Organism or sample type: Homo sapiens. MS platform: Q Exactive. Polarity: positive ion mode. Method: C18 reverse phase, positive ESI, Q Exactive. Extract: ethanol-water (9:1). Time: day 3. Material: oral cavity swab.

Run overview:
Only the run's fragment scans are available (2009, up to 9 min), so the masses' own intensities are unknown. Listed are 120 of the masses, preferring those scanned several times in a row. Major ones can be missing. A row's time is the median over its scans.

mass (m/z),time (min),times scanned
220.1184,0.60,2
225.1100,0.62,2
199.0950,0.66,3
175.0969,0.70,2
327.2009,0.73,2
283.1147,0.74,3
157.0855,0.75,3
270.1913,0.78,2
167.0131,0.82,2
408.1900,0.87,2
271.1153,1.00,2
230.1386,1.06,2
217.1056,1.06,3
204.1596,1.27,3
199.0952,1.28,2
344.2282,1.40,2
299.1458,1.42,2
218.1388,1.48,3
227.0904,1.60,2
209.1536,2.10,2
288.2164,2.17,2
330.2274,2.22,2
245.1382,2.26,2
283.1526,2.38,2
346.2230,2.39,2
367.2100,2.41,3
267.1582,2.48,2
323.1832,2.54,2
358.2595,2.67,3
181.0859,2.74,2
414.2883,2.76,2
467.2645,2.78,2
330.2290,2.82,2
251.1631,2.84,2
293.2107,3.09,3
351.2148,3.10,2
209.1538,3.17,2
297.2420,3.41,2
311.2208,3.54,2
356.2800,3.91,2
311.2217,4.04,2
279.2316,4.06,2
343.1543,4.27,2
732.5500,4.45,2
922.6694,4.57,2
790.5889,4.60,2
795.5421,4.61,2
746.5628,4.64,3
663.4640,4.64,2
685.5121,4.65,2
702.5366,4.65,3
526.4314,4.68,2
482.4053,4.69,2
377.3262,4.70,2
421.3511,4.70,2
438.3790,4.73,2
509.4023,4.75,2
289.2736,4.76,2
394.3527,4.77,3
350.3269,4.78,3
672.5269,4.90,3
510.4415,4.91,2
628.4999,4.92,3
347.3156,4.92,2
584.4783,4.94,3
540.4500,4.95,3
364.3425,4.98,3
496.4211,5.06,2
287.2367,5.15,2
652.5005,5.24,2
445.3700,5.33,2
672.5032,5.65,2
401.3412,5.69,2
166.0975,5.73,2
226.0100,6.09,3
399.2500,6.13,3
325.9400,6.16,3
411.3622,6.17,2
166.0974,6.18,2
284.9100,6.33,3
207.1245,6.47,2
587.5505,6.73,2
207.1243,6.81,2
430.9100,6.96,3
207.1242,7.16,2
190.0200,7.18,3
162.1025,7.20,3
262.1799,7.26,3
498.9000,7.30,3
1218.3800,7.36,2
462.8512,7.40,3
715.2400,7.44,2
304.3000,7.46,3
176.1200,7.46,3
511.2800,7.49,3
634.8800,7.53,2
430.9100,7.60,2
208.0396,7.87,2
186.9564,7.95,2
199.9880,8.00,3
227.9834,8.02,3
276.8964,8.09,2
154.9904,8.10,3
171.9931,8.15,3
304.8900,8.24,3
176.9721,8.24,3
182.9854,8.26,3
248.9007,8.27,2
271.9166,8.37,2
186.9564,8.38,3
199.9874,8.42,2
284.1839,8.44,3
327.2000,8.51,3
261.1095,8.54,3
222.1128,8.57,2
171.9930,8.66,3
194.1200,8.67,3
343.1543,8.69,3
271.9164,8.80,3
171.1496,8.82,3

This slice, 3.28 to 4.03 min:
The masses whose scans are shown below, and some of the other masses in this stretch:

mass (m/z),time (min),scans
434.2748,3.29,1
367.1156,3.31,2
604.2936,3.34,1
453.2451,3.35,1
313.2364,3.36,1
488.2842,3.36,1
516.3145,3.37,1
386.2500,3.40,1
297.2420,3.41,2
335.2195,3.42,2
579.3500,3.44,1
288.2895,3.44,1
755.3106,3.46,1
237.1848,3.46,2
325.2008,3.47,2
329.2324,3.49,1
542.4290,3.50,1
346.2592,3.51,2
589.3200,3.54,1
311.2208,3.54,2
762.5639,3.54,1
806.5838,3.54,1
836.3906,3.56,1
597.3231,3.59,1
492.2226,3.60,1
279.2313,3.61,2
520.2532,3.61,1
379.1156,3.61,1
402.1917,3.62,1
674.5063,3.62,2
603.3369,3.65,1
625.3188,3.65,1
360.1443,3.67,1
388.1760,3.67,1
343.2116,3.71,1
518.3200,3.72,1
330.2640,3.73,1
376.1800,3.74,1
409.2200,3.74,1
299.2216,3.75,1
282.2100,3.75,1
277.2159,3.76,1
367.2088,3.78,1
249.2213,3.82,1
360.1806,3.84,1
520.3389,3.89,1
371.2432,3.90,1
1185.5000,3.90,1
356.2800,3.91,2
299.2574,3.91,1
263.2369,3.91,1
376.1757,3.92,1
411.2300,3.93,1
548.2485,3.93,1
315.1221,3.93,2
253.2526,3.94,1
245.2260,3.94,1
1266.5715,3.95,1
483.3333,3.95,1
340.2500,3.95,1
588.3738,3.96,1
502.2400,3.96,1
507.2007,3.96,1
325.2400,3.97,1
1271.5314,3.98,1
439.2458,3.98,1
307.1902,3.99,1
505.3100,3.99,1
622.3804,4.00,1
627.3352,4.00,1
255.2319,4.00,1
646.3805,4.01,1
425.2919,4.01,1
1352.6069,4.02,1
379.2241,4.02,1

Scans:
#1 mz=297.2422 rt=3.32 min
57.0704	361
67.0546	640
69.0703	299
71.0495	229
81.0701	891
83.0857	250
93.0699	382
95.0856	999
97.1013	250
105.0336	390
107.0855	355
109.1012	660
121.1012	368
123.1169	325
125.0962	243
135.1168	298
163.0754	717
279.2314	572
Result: Mass differences fit H2O to 279.2314. Fragment formulas: 109.1012 C8H13+, 95.0856 C7H11+, 81.0701 C6H9+. A weak lead: FA 18:1;O2, C18H34O4, [M+H-H2O]+.

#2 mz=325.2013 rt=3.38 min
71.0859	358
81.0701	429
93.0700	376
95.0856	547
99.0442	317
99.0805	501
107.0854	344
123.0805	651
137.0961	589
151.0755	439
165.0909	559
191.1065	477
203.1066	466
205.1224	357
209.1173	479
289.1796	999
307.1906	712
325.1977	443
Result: Mass differences fit H2O to 307.1906, 2 H2O to 289.1796. A weak lead: FA 18:4;O3, C18H28O5, [M+H]+.

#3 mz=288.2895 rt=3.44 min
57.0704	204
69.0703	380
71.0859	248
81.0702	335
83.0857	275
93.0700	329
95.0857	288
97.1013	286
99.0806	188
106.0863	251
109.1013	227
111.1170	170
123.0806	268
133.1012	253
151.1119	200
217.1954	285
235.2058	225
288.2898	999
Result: The ion is C17H38NO2+.

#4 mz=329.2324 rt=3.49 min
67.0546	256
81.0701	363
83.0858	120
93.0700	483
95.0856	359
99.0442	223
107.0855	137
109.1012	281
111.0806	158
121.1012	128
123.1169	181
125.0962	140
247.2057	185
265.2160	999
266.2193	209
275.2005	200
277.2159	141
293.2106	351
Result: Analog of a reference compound (O=C(O)CCCCCCCCCCC(=O)CCCCC(=O)O); mass difference +14.0157, +CH2. That gives C18H32O5 ([M+H]+). The scaffold is a hypothesis.

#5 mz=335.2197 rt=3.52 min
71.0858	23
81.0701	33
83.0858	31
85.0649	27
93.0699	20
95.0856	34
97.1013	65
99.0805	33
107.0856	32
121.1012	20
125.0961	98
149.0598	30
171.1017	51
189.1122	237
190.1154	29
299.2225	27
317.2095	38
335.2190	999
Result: Mass differences fit H2O to 317.2095. By mass alone: 171.1017 C9H15O3+, 125.0961 C8H13O+, 99.0805 C6H11O+, 97.1013 C7H13+, 95.0856 C7H11+. Candidate ion formulas, none certain: C18H32NaO4+, score 0.27. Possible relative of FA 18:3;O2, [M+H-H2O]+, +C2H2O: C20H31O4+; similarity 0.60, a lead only.

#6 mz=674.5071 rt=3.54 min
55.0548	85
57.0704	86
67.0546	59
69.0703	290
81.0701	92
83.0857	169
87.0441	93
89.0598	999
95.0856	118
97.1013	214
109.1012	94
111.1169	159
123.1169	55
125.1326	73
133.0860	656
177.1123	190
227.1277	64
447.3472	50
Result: Assigned product ions: 133.0860 C6H13O3+, 97.1013 C7H13+, 89.0598 C4H9O2+, 69.0703 C5H9+. Tentatively CCCCCCCCCCCOCCOCCOCCOCCOCCOCCOCCOCCOCCOCCOCCO or a related isomer (C33H68O12, [M+NH4]+).

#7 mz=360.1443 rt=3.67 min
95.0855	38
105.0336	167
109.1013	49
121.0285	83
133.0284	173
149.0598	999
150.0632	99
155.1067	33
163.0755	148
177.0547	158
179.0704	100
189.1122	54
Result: Fragment formulas: 149.0598 C9H9O2+, 133.0284 C8H5O2+, 105.0336 C7H5O+. Ion C19H22NO6+, likely [M+NH4]+ of C19H18O6; structure open. Class: Benzene and substituted derivatives.
Candidates for C19H18O6 [M+NH4]+, with the chance of each: 2-[2-(2-oxo-2-phenylacetyl)oxyethoxy]ethyl benzoate, O=C(OCCOCCOC(=O)c1ccccc1)C(=O)c1ccccc1 (0.10) | O=Cc1ccc(C(=O)OCCOCCOC(=O)c2ccccc2)cc1 (in silico) (0.04) | something else (0.86)

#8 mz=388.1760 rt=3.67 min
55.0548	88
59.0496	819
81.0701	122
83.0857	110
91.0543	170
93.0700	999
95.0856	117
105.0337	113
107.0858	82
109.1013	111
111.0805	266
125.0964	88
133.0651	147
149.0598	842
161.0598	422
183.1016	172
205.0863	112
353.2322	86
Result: Ion C21H26NO6+, likely [M+NH4]+ of C21H22O6; structure open.

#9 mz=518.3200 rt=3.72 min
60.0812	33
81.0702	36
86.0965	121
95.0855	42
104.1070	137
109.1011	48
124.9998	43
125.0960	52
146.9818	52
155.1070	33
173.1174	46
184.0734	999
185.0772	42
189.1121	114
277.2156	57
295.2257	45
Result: By mass alone: 104.1070 C5H14NO+, 86.0965 C5H12N+. Candidate ion formulas, none certain: C24H50NNaO7P+, score 0.22.

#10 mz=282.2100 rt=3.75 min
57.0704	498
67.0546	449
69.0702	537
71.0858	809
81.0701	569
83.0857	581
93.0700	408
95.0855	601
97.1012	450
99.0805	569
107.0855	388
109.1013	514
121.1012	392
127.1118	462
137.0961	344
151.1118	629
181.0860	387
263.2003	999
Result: By mass alone: 81.0701 C6H9+, 71.0858 C5H11+, 69.0702 C5H9+, 67.0546 C5H7+, 57.0704 C4H9+.

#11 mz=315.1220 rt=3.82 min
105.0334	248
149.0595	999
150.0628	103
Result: Likely Diethylene glycol dibenzoate, O=C(OCCOCCOC(=O)c1ccccc1)c1ccccc1 (C18H18O5, [M+H]+).
Candidates for C18H18O5 [M+H]+, with the chance of each: Diethylene glycol dibenzoate, O=C(OCCOCCOC(=O)c1ccccc1)c1ccccc1 (0.84) | something else (0.16)

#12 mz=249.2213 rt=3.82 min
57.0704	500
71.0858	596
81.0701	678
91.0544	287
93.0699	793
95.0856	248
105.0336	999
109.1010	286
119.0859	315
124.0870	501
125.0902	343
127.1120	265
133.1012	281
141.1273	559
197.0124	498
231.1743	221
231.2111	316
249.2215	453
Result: Mass differences fit H2O to 231.2111. The ion is C17H29O+.

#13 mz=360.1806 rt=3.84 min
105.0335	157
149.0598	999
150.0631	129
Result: Peaks explained: 149.0598 C9H9O2+, 105.0335 C7H5O+. Best ion formula, uncertain: C20H26NO5+.

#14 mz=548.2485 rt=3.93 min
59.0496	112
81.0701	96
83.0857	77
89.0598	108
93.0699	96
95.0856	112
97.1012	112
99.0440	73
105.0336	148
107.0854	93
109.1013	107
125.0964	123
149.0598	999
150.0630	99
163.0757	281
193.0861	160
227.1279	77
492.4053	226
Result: Assigned ions: 193.0861 C11H13O3+, 163.0757 C10H11O2+, 149.0598 C9H9O2+. Best ion formula, uncertain: C28H38NO10+.

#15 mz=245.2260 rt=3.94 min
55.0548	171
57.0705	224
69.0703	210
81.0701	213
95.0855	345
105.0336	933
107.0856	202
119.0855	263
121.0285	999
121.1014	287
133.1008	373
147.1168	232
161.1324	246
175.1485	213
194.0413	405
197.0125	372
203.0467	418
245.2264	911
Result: The ion is C18H29+.

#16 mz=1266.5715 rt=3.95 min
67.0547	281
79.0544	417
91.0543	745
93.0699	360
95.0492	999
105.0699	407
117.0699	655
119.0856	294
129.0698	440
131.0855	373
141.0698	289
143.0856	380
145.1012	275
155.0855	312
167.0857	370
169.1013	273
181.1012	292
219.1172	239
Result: By mass alone: 129.0698 C10H9+, 117.0699 C9H9+, 95.0492 C6H7O+, 91.0543 C7H7+, 79.0544 C6H7+.

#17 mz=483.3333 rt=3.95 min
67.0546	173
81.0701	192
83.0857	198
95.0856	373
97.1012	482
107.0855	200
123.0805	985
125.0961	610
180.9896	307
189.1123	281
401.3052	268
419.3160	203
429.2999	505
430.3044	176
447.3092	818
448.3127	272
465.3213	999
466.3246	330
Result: Mass differences fit CH2O2 + H2O to 419.3160. Best ion formula, uncertain: C27H47O7+. This scan alone may not settle the call.

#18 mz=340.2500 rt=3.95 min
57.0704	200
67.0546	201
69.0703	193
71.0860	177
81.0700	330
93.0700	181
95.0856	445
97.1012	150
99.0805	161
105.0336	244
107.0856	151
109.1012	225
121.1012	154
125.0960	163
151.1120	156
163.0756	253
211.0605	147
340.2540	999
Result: Best ion formula, uncertain: C19H34NO4+. This ion alone may not settle the call.

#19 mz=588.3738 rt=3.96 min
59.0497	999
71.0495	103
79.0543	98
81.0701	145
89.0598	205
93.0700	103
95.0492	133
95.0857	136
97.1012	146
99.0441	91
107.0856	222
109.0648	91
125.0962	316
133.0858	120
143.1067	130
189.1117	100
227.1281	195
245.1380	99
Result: Ion C30H54NO10+, likely [M+NH4]+ of C30H50O10; structure open.

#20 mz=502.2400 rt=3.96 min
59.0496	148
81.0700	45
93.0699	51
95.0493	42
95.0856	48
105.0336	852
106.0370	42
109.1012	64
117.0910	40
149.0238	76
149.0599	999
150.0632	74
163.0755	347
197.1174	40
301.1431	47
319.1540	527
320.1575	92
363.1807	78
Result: By mass alone: 109.1012 C8H13+, 93.0699 C7H9+, 59.0496 C3H7O+. Candidate ion formulas, none certain: C22H36N3O10+, score 0.14.

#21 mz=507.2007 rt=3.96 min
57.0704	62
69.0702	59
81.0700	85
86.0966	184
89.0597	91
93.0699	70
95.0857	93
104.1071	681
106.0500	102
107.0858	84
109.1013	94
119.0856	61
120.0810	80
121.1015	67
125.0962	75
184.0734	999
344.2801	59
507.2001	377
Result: By mass alone: 109.1013 C8H13+, 106.0500 C3H8NO3+, 104.1071 C5H14NO+, 95.0857 C7H11+, 86.0966 C5H12N+.

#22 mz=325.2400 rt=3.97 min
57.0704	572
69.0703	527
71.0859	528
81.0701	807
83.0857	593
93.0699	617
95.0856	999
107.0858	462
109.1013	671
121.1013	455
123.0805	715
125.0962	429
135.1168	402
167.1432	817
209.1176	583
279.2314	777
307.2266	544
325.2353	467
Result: Best ion formula, uncertain: C19H33O4+.

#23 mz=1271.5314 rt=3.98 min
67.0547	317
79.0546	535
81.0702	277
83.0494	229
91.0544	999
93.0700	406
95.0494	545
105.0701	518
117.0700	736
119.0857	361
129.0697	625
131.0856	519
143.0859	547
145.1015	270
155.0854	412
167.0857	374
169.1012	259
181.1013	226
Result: By mass alone: 143.0859 C11H11+, 129.0697 C10H9+, 117.0700 C9H9+, 95.0494 C6H7O+, 91.0544 C7H7+.

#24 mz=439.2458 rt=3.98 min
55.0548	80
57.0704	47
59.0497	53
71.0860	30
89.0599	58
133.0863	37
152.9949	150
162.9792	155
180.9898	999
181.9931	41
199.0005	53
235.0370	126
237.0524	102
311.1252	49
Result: Ion C20H40O8P+, likely [M+H]+ of C20H39O8P; structure open.
Candidates for C20H39O8P [M+H]+, with the chance of each: CCCCOC(=O)C(CC(=O)OCCCCO)P(=O)(OCCCC)OCCCC (in silico) (0.12) | CCCCOC(=O)C(CC(=O)OCC(O)CC)P(=O)(OCCCC)OCCCC (in silico) (0.03) | something else (0.85)

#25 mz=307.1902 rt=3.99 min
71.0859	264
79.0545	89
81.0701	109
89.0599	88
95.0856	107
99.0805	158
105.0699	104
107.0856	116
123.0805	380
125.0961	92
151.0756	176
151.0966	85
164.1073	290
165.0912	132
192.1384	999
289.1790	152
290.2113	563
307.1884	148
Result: Mass differences fit H2O to 289.1790. The ion is C18H27O4+. This scan alone may not settle the call. Much of the strong signal is not assigned to this ion.

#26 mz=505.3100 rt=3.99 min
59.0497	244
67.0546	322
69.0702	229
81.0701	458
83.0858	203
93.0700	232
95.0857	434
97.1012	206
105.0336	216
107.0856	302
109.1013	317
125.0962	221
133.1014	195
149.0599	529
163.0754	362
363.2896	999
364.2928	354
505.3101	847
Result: By mass alone: 109.1013 C8H13+, 107.0856 C8H11+, 95.0857 C7H11+, 81.0701 C6H9+, 67.0546 C5H7+. Candidate ion formulas, none certain: C28H45N2O4S+, score 0.48.

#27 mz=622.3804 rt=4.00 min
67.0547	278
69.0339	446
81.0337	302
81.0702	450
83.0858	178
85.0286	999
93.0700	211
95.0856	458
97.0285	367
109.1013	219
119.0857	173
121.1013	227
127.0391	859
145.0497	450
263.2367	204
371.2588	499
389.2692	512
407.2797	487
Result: Peaks explained: 127.0391 C6H7O3+, 95.0856 C7H11+, 85.0286 C4H5O2+, 81.0702 C6H9+. Tentatively CCCCCC=CCC=CCCCCCCCC(=O)OCC1(OC2OC(CO)C(O)C(O)C2O)OC(CO)C(O)C1O or a related isomer (C30H52O12, [M+NH4]+).

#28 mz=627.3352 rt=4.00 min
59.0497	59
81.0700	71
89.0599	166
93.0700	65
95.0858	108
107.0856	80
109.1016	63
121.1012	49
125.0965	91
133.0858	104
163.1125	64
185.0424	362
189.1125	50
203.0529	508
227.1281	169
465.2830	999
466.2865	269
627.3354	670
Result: Comes out with scan 27, and together they fit one molecule, C30H52O12, as [M+NH4]+ there and [M+Na]+ here. So this ion is probably C30H52NaO12+.
Candidates for C30H52O12 [M+Na]+, with the chance of each: CCCCCC=CCC=CCCCCCCCC(=O)OCC1(OC2OC(CO)C(O)C(O)C2O)OC(CO)C(O)C1O (0.21) | CCCCCC=CCC=CCCCCCCCC(=O)OC1C(O)C(CO)OC1(CO)OC1OC(CO)C(O)C(O)C1O (0.08) | CCCCCC=CCC=CCCCCCCCC(=O)OCC1OC(OC2(CO)OC(CO)C(O)C2O)C(O)C(O)C1O (0.06) | CCCCCC=CCC=CCCCCCCCC(=O)OCC1OC(CO)(OC2OC(CO)C(O)C(O)C2O)C(O)C1O (0.05) | something else (0.60)

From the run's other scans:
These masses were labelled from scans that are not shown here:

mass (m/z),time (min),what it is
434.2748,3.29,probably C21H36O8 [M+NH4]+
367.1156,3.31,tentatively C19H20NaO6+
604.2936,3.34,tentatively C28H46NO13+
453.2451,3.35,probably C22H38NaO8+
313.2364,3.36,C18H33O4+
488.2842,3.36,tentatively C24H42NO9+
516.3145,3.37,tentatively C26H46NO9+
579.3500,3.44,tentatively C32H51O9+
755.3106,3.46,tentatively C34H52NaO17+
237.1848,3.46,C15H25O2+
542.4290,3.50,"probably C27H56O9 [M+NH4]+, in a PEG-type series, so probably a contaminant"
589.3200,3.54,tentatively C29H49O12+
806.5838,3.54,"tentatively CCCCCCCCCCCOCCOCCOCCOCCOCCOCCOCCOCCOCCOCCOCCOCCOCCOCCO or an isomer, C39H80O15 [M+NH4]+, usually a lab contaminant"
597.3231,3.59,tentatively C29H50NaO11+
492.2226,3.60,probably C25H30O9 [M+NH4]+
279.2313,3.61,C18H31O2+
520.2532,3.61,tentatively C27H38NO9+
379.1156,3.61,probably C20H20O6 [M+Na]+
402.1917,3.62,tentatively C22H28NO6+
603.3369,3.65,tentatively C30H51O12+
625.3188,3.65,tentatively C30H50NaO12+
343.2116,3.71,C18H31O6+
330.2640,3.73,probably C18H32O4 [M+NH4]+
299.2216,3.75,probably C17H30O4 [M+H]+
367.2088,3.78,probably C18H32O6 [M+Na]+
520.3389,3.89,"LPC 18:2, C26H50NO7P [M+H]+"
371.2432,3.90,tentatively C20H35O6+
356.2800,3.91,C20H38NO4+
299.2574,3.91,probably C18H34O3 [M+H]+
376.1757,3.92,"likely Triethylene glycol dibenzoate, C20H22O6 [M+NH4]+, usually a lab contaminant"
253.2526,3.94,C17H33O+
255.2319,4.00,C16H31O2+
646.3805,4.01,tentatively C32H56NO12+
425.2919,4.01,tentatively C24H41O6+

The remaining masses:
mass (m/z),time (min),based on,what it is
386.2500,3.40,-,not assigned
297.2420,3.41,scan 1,"tentatively FA 18:1;O2, C18H34O4 [M+H-H2O]+"
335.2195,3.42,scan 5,not assigned
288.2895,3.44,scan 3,C17H38NO2+
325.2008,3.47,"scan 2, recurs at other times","tentatively FA 18:4;O3, C18H28O5 [M+H]+ (perhaps background, or a peak's tail)"
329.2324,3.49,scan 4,probably C18H32O5 [M+H]+
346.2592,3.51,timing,probably [M+NH4]+ of the molecule that gives 329.2324 (C18H32O5)
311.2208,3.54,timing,probably [M+H-H2O]+ of the molecule that gives 329.2324 (C18H32O5)
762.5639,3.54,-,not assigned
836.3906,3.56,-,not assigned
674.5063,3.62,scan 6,"tentatively CCCCCCCCCCCOCCOCCOCCOCCOCCOCCOCCOCCOCCOCCOCCO or an isomer, C33H68O12 [M+NH4]+, usually a lab contaminant"
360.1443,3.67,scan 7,probably C19H18O6 [M+NH4]+
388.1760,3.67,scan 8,probably C21H22O6 [M+NH4]+
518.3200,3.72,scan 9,not assigned
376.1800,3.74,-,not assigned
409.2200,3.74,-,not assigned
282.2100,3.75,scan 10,not assigned
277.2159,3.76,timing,probably [M+H-2H2O]+ of the molecule that gives 330.2640 (C18H32O4)
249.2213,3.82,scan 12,C17H29O+
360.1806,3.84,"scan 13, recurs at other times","tentatively C20H26NO5+ (perhaps background, or a peak's tail)"
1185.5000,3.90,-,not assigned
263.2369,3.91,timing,probably [M+H-2H2O]+ of the molecule that gives 299.2574 (C18H34O3)
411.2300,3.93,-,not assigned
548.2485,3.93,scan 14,tentatively C28H38NO10+
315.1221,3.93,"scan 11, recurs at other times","likely Diethylene glycol dibenzoate, C18H18O5 [M+H]+, usually a lab contaminant (perhaps background, or a peak's tail)"
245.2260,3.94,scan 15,C18H29+
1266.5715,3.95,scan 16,not assigned
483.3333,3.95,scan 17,tentatively C27H47O7+
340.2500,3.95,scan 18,tentatively C19H34NO4+
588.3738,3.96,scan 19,probably C30H50O10 [M+NH4]+
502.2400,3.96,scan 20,not assigned
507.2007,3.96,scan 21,not assigned
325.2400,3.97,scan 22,tentatively C19H33O4+
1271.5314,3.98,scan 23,not assigned
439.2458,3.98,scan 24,probably C20H39O8P [M+H]+
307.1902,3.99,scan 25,probably C18H27O4+ (the spectrum may be mixed)
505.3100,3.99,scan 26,not assigned
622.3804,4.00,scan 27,"tentatively CCCCCC=CCC=CCCCCCCCC(=O)OCC1(OC2OC(CO)C(O)C(O)C2O)OC(CO)C(O)C1O or an isomer, C30H52O12 [M+NH4]+"
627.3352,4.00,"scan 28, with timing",probably [M+Na]+ of the molecule that gives 622.3804 (C30H52O12)
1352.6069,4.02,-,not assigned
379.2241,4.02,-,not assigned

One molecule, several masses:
- At 3.49 min, 3 masses probably come from one molecule, C18H32O5: 329.2324 [M+H]+, 346.2592 [M+NH4]+ and 311.2208 [M+H-H2O]+.
- At 3.73 min, 2 masses probably come from one molecule, C18H32O4: 330.2640 [M+NH4]+ and 277.2159 [M+H-2H2O]+.
- At 3.91 min, 2 masses probably come from one molecule, C18H34O3: 299.2574 [M+H]+ and 263.2369 [M+H-2H2O]+.
- At 4.00 min, 2 masses probably come from one molecule, tentatively CCCCCC=CCC=CCCCCCCCC(=O)OCC1(OC2OC(CO)C(O)C(O)C2O)OC(CO)C(O)C1O or an isomer (C30H52O12): 622.3804 [M+NH4]+ and 627.3352 [M+Na]+.